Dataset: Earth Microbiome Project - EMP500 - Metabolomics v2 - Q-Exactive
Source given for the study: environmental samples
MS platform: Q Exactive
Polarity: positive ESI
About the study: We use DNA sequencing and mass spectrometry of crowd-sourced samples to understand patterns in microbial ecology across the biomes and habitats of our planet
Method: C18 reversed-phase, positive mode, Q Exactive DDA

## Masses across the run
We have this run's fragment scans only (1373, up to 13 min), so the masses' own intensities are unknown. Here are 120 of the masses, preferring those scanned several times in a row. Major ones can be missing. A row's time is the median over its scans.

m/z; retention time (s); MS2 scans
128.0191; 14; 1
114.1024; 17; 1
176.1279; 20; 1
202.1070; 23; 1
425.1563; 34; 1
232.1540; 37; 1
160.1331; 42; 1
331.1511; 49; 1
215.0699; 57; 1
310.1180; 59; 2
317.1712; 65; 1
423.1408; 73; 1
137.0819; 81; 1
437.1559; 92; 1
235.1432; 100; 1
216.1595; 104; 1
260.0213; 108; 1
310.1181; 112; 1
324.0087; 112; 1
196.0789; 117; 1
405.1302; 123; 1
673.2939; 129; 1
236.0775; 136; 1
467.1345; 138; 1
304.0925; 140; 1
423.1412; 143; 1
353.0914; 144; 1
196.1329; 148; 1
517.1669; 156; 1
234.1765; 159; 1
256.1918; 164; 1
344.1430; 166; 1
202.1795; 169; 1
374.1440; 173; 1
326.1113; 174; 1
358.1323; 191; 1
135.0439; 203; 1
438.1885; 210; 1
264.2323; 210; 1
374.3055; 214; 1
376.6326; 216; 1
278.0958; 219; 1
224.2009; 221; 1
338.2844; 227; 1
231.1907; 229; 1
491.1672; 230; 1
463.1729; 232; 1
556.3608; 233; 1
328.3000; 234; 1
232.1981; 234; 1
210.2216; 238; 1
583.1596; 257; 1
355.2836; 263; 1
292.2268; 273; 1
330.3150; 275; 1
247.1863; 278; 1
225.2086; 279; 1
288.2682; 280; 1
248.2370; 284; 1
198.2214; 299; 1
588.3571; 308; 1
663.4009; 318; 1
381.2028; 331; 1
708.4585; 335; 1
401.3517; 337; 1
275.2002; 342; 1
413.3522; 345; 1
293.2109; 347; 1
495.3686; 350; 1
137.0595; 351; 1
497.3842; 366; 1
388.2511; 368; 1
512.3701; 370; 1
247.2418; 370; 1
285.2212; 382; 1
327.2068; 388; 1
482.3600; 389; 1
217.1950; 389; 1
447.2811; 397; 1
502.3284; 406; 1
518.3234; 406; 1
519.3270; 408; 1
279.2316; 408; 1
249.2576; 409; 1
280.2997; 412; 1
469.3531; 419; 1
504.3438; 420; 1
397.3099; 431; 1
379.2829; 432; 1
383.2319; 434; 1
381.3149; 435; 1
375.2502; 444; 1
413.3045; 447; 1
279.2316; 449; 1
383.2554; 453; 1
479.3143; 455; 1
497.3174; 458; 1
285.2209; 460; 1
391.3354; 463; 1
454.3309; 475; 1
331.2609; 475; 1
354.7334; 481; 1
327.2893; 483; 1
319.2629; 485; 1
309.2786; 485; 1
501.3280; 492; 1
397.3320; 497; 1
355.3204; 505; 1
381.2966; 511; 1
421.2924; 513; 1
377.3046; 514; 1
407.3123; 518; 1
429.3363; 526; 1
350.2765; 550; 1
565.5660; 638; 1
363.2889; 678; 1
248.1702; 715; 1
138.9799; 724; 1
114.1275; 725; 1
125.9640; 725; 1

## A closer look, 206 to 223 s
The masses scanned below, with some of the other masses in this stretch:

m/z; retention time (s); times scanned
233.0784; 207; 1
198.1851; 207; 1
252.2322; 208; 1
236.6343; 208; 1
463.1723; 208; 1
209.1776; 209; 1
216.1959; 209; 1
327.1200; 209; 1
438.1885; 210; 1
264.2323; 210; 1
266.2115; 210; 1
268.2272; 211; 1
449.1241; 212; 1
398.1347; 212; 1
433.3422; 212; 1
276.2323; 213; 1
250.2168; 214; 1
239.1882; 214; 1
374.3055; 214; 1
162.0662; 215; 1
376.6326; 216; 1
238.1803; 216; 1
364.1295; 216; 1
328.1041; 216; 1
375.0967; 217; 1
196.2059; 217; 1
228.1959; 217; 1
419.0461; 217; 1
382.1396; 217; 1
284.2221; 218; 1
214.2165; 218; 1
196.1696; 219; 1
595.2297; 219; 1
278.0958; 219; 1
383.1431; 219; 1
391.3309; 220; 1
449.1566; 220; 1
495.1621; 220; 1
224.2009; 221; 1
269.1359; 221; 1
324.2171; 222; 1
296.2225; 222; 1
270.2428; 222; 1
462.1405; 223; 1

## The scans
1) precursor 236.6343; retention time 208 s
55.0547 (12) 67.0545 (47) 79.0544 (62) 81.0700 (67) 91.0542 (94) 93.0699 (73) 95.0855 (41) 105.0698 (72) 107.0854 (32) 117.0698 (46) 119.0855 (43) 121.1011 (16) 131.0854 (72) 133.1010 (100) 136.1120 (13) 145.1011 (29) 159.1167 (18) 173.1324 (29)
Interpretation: Formula: undetermined. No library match.

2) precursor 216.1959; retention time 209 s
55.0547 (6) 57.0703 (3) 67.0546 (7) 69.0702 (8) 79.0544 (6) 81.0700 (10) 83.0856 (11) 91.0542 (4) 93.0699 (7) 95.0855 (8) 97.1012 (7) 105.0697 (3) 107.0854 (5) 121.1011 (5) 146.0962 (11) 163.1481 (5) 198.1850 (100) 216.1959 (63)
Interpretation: Ion C12H26NO2+, likely [M+H]+ of C12H25NO2; structure open.
Peak assignments:
  55.0547 C4H7+
  67.0546 C5H7+
  69.0702 C5H9+
  79.0544 C6H7+
  81.0700 C6H9+
  83.0856 C6H11+
  91.0542 C7H7+
  93.0699 C7H9+
  95.0855 C7H11+
  97.1012 C7H13+
  107.0854 C8H11+
  163.1481 C12H19+ loss of 2 H2O + NH3
  198.1850 C12H24NO+ loss of H2O
  216.1959 C12H26NO2+ precursor
Chance of each structure for C12H25NO2 [M+H]+:
  12-Aminododecanoic acid, NCCCCCCCCCCCC(=O)O: 0.32
  other: 0.68

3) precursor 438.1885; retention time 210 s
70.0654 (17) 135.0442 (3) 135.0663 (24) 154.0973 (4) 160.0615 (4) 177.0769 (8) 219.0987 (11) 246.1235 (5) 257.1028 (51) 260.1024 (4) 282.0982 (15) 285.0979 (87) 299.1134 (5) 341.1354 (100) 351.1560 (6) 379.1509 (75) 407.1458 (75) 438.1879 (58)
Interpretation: Ion C21H24N7O4+, likely [M+H]+ of C21H23N7O4; structure open. Likely class: Carboxylic acids and derivatives.
Peak assignments:
  70.0654 C4H8N+
  135.0663 C6H7N4+
  177.0769 C8H9N4O+
  219.0987 C9H11N6O+
  246.1235 C13H16N3O2+
  257.1028 C13H13N4O2+
  282.0982 C14H12N5O2+
  285.0979 C14H13N4O3+
  299.1134 C15H15N4O3+
  341.1354 C16H17N6O3+ loss of C5H7NO
  351.1560 C18H19N6O2+ loss of C3H5NO2
  379.1509 C19H19N6O3+ loss of C2H5NO
  407.1458 C20H19N6O4+ loss of CH5N
  438.1879 C21H24N7O4+ precursor

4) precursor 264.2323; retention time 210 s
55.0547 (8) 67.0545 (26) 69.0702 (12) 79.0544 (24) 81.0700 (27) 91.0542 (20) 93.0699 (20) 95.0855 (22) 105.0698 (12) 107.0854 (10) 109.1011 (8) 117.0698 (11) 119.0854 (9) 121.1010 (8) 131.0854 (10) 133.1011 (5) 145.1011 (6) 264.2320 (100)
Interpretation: The ion is C17H30NO+.
Peak assignments:
  55.0547 C4H7+
  67.0545 C5H7+
  69.0702 C5H9+
  79.0544 C6H7+
  81.0700 C6H9+
  91.0542 C7H7+
  93.0699 C7H9+
  95.0855 C7H11+
  105.0698 C8H9+
  107.0854 C8H11+
  109.1011 C8H13+
  117.0698 C9H9+
  119.0854 C9H11+
  131.0854 C10H11+
  133.1011 C10H13+
  145.1011 C11H13+
  264.2320 C17H30NO+ precursor

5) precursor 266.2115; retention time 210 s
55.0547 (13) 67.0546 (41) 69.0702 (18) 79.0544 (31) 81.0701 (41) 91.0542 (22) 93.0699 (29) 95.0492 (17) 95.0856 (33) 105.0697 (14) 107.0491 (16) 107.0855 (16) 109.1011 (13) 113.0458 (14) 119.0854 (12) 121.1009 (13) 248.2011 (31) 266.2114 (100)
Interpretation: The ion is C16H28NO2+.
Peak assignments:
  55.0547 C4H7+
  67.0546 C5H7+
  69.0702 C5H9+
  79.0544 C6H7+
  81.0701 C6H9+
  91.0542 C7H7+
  93.0699 C7H9+
  95.0492 C6H7O+
  95.0856 C7H11+
  105.0697 C8H9+
  107.0491 C7H7O+
  107.0855 C8H11+
  109.1011 C8H13+
  119.0854 C9H11+
  248.2011 C16H26NO+ loss of H2O
  266.2114 C16H28NO2+ precursor

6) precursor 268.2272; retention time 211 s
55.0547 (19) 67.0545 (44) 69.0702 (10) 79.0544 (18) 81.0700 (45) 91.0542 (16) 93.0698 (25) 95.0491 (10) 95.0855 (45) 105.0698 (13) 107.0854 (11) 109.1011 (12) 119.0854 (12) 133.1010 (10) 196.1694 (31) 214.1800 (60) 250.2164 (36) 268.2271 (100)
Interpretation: The ion is C16H30NO2+.
Peak assignments:
  55.0547 C4H7+
  67.0545 C5H7+
  69.0702 C5H9+
  79.0544 C6H7+
  81.0700 C6H9+
  91.0542 C7H7+
  93.0698 C7H9+
  95.0491 C6H7O+
  95.0855 C7H11+
  105.0698 C8H9+
  107.0854 C8H11+
  109.1011 C8H13+
  119.0854 C9H11+
  133.1010 C10H13+
  196.1694 C12H22NO+ loss of C4H8O
  214.1800 C12H24NO2+ loss of C4H6
  250.2164 C16H28NO+ loss of H2O
  268.2271 C16H30NO2+ precursor

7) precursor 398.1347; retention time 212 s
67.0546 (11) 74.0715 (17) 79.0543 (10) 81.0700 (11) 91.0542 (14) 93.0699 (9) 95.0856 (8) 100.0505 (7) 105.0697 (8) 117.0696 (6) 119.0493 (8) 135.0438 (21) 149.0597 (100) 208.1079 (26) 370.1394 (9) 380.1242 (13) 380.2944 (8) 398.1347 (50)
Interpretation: Ion formula probably C20H20N3O6+.
Peak assignments:
  67.0546 C5H7+
  79.0543 C6H7+
  81.0700 C6H9+
  91.0542 C7H7+
  93.0699 C7H9+
  95.0856 C7H11+
  100.0505 C3H6N3O+
  105.0697 C8H9+
  117.0696 C9H9+
  119.0493 C8H7O+
  135.0438 C8H7O2+
  149.0597 C9H9O2+
  208.1079 C10H14N3O2+
  370.1394 C19H20N3O5+ loss of CO
  380.1242 C20H18N3O5+ loss of H2O
  398.1347 C20H20N3O6+ precursor

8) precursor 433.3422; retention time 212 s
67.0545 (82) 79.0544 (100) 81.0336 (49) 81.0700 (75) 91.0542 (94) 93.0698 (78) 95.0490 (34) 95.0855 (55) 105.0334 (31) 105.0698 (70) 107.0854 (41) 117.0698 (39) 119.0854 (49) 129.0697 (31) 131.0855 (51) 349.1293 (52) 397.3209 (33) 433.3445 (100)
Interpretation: The ion is C26H45N2O3+.
Peak assignments:
  67.0545 C5H7+
  79.0544 C6H7+
  81.0336 C5H5O+
  81.0700 C6H9+
  91.0542 C7H7+
  93.0698 C7H9+
  95.0490 C6H7O+
  95.0855 C7H11+
  105.0334 C7H5O+
  105.0698 C8H9+
  107.0854 C8H11+
  117.0698 C9H9+
  119.0854 C9H11+
  129.0697 C10H9+
  131.0855 C10H11+
  397.3209 C26H41N2O+ loss of 2 H2O
  433.3445 C26H45N2O3+ precursor

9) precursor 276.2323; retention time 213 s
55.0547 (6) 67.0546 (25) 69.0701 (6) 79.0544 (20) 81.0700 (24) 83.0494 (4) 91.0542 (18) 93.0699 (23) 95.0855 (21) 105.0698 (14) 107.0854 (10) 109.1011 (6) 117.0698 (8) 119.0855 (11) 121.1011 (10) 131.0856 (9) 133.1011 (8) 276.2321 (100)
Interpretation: The ion is C18H30NO+.
Peak assignments:
  55.0547 C4H7+
  67.0546 C5H7+
  69.0701 C5H9+
  79.0544 C6H7+
  81.0700 C6H9+
  83.0494 C5H7O+
  91.0542 C7H7+
  93.0699 C7H9+
  95.0855 C7H11+
  105.0698 C8H9+
  107.0854 C8H11+
  109.1011 C8H13+
  117.0698 C9H9+
  119.0855 C9H11+
  131.0856 C10H11+
  133.1011 C10H13+
  276.2321 C18H30NO+ precursor

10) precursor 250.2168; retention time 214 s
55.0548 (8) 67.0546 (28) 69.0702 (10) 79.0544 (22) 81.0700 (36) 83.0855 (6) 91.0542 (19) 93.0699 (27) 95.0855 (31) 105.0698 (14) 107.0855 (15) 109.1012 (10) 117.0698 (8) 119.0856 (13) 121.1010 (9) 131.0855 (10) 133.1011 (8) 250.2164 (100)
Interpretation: The ion is C16H28NO+.
Peak assignments:
  55.0548 C4H7+
  67.0546 C5H7+
  69.0702 C5H9+
  79.0544 C6H7+
  81.0700 C6H9+
  83.0855 C6H11+
  91.0542 C7H7+
  93.0699 C7H9+
  95.0855 C7H11+
  105.0698 C8H9+
  107.0855 C8H11+
  109.1012 C8H13+
  117.0698 C9H9+
  119.0856 C9H11+
  131.0855 C10H11+
  133.1011 C10H13+
  250.2164 C16H28NO+ precursor

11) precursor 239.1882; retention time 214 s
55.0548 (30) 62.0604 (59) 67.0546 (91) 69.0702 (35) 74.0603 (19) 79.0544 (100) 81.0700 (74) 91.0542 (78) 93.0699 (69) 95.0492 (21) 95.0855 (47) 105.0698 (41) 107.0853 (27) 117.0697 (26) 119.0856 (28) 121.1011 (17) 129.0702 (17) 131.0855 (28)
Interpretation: Fragments with one fitting formula: 74.0603 C3H8NO+, 62.0604 C2H8NO+. Formula: undetermined. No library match.

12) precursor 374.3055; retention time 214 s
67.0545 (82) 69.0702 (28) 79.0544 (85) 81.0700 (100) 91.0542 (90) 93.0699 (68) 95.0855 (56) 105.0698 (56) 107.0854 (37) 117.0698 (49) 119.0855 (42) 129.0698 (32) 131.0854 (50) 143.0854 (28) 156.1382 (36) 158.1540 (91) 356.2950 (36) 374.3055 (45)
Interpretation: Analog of Amafolone (CC12CCC3C(CCC4CC(N)C(O)CC43C)C1CCC2=O); mass difference +68.0626, +C5H8. Formula C24H39NO2, [M+H]+. The formula is firmer than the structure.
Peak assignments:
  67.0545 C5H7+
  79.0544 C6H7+
  81.0700 C6H9+
  91.0542 C7H7+
  93.0699 C7H9+
  95.0855 C7H11+
  105.0698 C8H9+
  107.0854 C8H11+
  117.0698 C9H9+
  119.0855 C9H11+
  129.0698 C10H9+
  131.0854 C10H11+
  143.0854 C11H11+
  356.2950 C24H38NO+ loss of H2O
  374.3055 C24H40NO2+ precursor

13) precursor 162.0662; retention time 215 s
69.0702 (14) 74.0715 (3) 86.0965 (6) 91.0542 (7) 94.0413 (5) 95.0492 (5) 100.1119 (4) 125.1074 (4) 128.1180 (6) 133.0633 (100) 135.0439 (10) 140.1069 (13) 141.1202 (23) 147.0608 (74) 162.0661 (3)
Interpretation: Fragments with one fitting formula: 95.0492 C6H7O+, 91.0542 C7H7+, 86.0965 C5H12N+, 69.0702 C5H9+. Formula: undetermined. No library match.

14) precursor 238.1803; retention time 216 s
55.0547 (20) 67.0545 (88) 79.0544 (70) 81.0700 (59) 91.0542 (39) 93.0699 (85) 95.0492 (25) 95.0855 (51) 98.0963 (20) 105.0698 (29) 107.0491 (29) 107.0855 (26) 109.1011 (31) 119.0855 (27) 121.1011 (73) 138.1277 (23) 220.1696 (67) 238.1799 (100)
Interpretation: The ion is C14H24NO2+.
Peak assignments:
  55.0547 C4H7+
  67.0545 C5H7+
  79.0544 C6H7+
  81.0700 C6H9+
  91.0542 C7H7+
  93.0699 C7H9+
  95.0492 C6H7O+
  95.0855 C7H11+
  98.0963 C6H12N+
  105.0698 C8H9+
  107.0491 C7H7O+
  107.0855 C8H11+
  109.1011 C8H13+
  119.0855 C9H11+
  138.1277 C9H16N+
  220.1696 C14H22NO+ loss of H2O
  238.1799 C14H24NO2+ precursor

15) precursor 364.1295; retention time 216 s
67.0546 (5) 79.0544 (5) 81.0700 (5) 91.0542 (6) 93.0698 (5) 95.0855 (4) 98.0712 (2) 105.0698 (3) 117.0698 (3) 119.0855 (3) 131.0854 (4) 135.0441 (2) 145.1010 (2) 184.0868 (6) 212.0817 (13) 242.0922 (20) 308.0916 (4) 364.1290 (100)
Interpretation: Ion formula probably C20H18N3O4+. Another ion of the same compound would help confirm this.
Peak assignments:
  67.0546 C5H7+
  79.0544 C6H7+
  81.0700 C6H9+
  91.0542 C7H7+
  93.0698 C7H9+
  95.0855 C7H11+
  98.0712 C4H8N3+
  105.0698 C8H9+
  117.0698 C9H9+
  119.0855 C9H11+
  131.0854 C10H11+
  135.0441 C8H7O2+
  145.1010 C11H13+
  184.0868 C11H10N3+
  212.0817 C12H10N3O+
  242.0922 C13H12N3O2+
  308.0916 C18H14NO4+ loss of C2H4N2
  364.1290 C20H18N3O4+ precursor

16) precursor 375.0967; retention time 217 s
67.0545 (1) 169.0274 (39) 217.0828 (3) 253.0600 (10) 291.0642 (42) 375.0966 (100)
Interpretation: Candidate ion formulas, none certain: C13H19N4O7S+, score 0.20. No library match.

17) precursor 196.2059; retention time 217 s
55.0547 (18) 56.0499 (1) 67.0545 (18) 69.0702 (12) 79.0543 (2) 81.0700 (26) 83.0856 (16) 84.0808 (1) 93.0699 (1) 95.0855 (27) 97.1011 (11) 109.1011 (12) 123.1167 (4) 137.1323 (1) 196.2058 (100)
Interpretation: The ion is C13H26N+.
Peak assignments:
  55.0547 C4H7+
  67.0545 C5H7+
  69.0702 C5H9+
  79.0543 C6H7+
  81.0700 C6H9+
  83.0856 C6H11+
  95.0855 C7H11+
  97.1011 C7H13+ loss of C6H13N
  109.1011 C8H13+ loss of C5H13N
  123.1167 C9H15+ loss of C4H11N
  196.2058 C13H26N+ precursor

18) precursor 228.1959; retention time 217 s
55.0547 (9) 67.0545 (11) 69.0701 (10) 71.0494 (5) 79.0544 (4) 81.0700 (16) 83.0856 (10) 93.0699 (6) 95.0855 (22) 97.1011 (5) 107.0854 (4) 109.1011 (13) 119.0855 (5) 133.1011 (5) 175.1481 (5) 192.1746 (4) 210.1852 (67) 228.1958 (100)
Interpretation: Ion C13H26NO2+, likely [M+H]+ of C13H25NO2; structure open.
Peak assignments:
  55.0547 C4H7+
  67.0545 C5H7+
  69.0701 C5H9+
  71.0494 C4H7O+
  79.0544 C6H7+
  81.0700 C6H9+
  83.0856 C6H11+
  93.0699 C7H9+
  95.0855 C7H11+
  97.1011 C7H13+
  107.0854 C8H11+
  109.1011 C8H13+
  119.0855 C9H11+
  133.1011 C10H13+
  175.1481 C13H19+ loss of 2 H2O + NH3
  192.1746 C13H22N+ loss of 2 H2O
  210.1852 C13H24NO+ loss of H2O
  228.1958 C13H26NO2+ precursor
Chance of each structure for C13H25NO2 [M+H]+:
  13-aminotridec-8-enoic acid, NCCCCC=CCCCCCCC(=O)O: 0.41
  other: 0.59

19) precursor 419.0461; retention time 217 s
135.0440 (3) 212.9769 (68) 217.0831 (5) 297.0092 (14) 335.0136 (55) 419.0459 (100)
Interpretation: Formula: undetermined. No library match.

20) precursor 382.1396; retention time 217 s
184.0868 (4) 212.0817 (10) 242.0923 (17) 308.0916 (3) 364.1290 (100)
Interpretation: Ion C20H20N3O5+, likely [M+H]+ of C20H19N3O5; structure open. Likely class: Benzodioxoles.
Peak assignments:
  212.0817 C12H10N3O+
  242.0923 C13H12N3O2+
  364.1290 C20H18N3O4+ loss of H2O

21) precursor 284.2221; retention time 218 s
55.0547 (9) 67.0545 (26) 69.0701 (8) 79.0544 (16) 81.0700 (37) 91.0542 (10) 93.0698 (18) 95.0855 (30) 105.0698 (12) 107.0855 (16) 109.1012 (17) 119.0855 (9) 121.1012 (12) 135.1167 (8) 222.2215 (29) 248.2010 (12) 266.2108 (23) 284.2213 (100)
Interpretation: The ion is C16H30NO3+.
Peak assignments:
  55.0547 C4H7+
  67.0545 C5H7+
  69.0701 C5H9+
  79.0544 C6H7+
  81.0700 C6H9+
  91.0542 C7H7+
  93.0698 C7H9+
  95.0855 C7H11+
  105.0698 C8H9+
  107.0855 C8H11+
  109.1012 C8H13+
  119.0855 C9H11+
  135.1167 C10H15+
  222.2215 C15H28N+ loss of CH2O3
  248.2010 C16H26NO+ loss of 2 H2O
  266.2108 C16H28NO2+ loss of H2O
  284.2213 C16H30NO3+ precursor

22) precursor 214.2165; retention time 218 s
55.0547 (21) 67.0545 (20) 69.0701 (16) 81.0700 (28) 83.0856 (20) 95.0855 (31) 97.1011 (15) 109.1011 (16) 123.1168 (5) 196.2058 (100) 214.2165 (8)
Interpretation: Ion C13H28NO+, likely [M+H]+ of C13H27NO; structure open.
Peak assignments:
  55.0547 C4H7+
  67.0545 C5H7+
  69.0701 C5H9+
  81.0700 C6H9+
  83.0856 C6H11+
  95.0855 C7H11+
  97.1011 C7H13+
  109.1011 C8H13+
  196.2058 C13H26N+ loss of H2O
  214.2165 C13H28NO+ precursor

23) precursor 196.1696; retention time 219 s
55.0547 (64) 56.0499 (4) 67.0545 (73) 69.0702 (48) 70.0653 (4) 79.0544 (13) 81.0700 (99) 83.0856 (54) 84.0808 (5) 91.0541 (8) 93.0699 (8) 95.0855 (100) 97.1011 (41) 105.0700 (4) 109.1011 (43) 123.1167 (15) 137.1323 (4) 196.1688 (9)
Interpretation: The ion is C12H22NO+.
Peak assignments:
  55.0547 C4H7+
  56.0499 C3H6N+
  67.0545 C5H7+
  69.0702 C5H9+
  79.0544 C6H7+
  81.0700 C6H9+
  83.0856 C6H11+
  84.0808 C5H10N+
  91.0541 C7H7+
  93.0699 C7H9+
  95.0855 C7H11+
  97.1011 C7H13+ loss of C5H9NO
  109.1011 C8H13+ loss of C4H9NO
  123.1167 C9H15+ loss of C3H7NO
  196.1688 C12H22NO+ precursor

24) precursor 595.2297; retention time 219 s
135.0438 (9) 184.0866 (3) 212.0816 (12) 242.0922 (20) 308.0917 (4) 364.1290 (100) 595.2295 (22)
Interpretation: Ion formula probably C34H36NaO8+. Another ion of the same compound would help confirm this.

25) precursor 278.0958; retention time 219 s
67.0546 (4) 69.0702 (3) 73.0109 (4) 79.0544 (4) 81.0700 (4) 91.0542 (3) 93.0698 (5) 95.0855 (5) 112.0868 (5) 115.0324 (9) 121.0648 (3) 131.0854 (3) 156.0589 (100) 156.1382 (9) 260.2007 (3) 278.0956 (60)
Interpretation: Ion C13H16N3O2S+, likely [M+H]+ of C13H15N3O2S; structure open. Likely class: Benzodioxoles.
Peak assignments:
  73.0109 C3H5S+
  81.0700 C6H9+
  93.0698 C7H9+
  95.0855 C7H11+
  112.0868 C5H10N3+
  115.0324 C4H7N2S+
  156.0589 C6H10N3S+
  278.0956 C13H16N3O2S+ precursor

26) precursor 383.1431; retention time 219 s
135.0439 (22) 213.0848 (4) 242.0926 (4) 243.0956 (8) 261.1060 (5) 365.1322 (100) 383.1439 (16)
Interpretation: The ion is C20H20N3O5+. The selected precursor is its M+1 isotope peak.

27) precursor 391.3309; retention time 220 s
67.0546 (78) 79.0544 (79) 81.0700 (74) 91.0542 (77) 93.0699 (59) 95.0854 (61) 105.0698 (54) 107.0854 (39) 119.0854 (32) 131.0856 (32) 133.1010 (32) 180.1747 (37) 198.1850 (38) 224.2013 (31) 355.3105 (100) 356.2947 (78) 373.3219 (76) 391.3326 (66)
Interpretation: Formula only (level 4): C24H42N2O2, [M+H]+.
Peak assignments:
  67.0546 C5H7+
  79.0544 C6H7+
  81.0700 C6H9+
  91.0542 C7H7+
  93.0699 C7H9+
  95.0854 C7H11+
  105.0698 C8H9+
  107.0854 C8H11+
  119.0854 C9H11+
  131.0856 C10H11+
  133.1010 C10H13+
  180.1747 C12H22N+
  198.1850 C12H24NO+
  224.2013 C14H26NO+
  355.3105 C24H39N2+ loss of 2 H2O
  356.2947 C24H38NO+ loss of H2O + NH3
  373.3219 C24H41N2O+ loss of H2O
  391.3326 C24H43N2O2+ precursor

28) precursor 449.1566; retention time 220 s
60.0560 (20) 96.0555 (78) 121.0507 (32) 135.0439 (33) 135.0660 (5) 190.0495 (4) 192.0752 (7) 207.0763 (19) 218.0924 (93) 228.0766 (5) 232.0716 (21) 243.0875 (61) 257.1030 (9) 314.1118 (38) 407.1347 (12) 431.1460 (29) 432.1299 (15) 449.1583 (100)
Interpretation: Ion C22H21N6O5+, likely [M+H]+ of C22H20N6O5; structure open.
Peak assignments:
  96.0555 C4H6N3+
  121.0507 C5H5N4+
  135.0439 C8H7O2+
  207.0763 C10H11N2O3+
  218.0924 C11H12N3O2+
  228.0766 C12H10N3O2+
  232.0716 C11H10N3O3+
  243.0875 C12H11N4O2+
  257.1030 C13H13N4O2+
  314.1118 C14H14N6O3+•
  407.1347 C21H19N4O5+ loss of CH2N2
  431.1460 C22H19N6O4+ loss of H2O
  432.1299 C22H18N5O5+ loss of NH3
  449.1583 C22H21N6O5+ precursor

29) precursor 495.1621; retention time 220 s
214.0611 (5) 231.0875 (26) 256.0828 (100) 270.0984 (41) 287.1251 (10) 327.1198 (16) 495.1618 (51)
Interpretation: Formula: undetermined. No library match.

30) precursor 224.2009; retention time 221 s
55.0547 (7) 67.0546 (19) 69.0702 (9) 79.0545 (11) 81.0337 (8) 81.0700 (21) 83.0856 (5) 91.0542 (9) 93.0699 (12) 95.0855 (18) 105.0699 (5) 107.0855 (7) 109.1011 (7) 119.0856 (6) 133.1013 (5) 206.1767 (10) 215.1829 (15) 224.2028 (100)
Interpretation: Candidate ion formulas, none certain: C14H26NO+, score 0.76. Under C14H26NO+: fragments: 119.0856 C9H11+, 109.1011 C8H13+, 107.0855 C8H11+, 105.0699 C8H9+, 95.0855 C7H11+, 93.0699 C7H9+, 91.0542 C7H7+, 83.0856 C6H11+, 81.0700 C6H9+, 81.0337 C5H5O+, 79.0545 C6H7+, 69.0702 C5H9+, 67.0546 C5H7+, 55.0547 C4H7+. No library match.

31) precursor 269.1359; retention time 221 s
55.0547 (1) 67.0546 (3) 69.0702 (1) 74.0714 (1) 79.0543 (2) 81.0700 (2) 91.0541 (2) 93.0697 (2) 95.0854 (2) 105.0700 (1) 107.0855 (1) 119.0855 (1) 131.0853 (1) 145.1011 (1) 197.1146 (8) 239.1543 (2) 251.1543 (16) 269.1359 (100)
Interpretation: Ion formula probably C12H22NaO5+. This spectrum alone may not be enough to confirm it.
Peak assignments:
  55.0547 C4H7+
  67.0546 C5H7+
  69.0702 C5H9+
  79.0543 C6H7+
  81.0700 C6H9+
  91.0541 C7H7+
  93.0697 C7H9+
  95.0854 C7H11+
  105.0700 C8H9+
  107.0855 C8H11+
  119.0855 C9H11+
  131.0853 C10H11+
  145.1011 C11H13+
  197.1146 C9H18NaO3+ loss of C3H4O2
  269.1359 C12H22NaO5+ precursor

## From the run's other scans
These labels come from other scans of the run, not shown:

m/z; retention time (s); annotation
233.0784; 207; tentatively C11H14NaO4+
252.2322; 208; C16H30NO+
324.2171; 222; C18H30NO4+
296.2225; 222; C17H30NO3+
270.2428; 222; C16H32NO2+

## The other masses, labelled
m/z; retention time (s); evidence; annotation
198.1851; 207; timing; probably [M+H-H2O]+ of the molecule that gives 216.1959 (C12H25NO2)
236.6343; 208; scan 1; unlabelled
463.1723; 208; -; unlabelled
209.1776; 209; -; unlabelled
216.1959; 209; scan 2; probably C12H25NO2 [M+H]+
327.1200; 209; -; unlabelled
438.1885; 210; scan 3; probably C21H23N7O4 [M+H]+
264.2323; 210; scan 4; C17H30NO+
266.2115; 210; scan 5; C16H28NO2+
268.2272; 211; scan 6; C16H30NO2+
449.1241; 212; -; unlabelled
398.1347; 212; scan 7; tentatively C20H20N3O6+
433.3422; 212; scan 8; C26H45N2O3+
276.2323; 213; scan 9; C18H30NO+
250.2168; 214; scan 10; C16H28NO+
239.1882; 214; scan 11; unlabelled
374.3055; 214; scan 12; probably C24H39NO2 [M+H]+
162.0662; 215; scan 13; unlabelled
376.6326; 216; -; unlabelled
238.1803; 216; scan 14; C14H24NO2+
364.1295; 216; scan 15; tentatively C20H18N3O4+
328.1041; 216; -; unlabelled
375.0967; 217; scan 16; unlabelled
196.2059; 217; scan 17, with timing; probably [M+H-H2O]+ of the molecule that gives 214.2165 (C13H27NO)
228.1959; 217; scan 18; probably C13H25NO2 [M+H]+
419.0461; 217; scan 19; unlabelled
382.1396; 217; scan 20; probably C20H19N3O5 [M+H]+
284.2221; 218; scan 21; C16H30NO3+
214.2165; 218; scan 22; probably C13H27NO [M+H]+
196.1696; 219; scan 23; C12H22NO+
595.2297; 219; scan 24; tentatively C34H36NaO8+
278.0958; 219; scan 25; probably C13H15N3O2S [M+H]+
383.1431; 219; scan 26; perhaps an isotope peak of C20H20N3O5+
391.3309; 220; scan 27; probably C24H42N2O2 [M+H]+
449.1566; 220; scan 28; probably C22H20N6O5 [M+H]+
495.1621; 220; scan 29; unlabelled
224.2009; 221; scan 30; unlabelled
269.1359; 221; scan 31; tentatively C12H22NaO5+
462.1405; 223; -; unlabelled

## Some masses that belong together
- At 209 s, 2 masses probably come from one molecule, C12H25NO2: 216.1959 [M+H]+ and 198.1851 [M+H-H2O]+.
- At 218 s, 2 masses probably come from one molecule, C13H27NO: 214.2165 [M+H]+ and 196.2059 [M+H-H2O]+.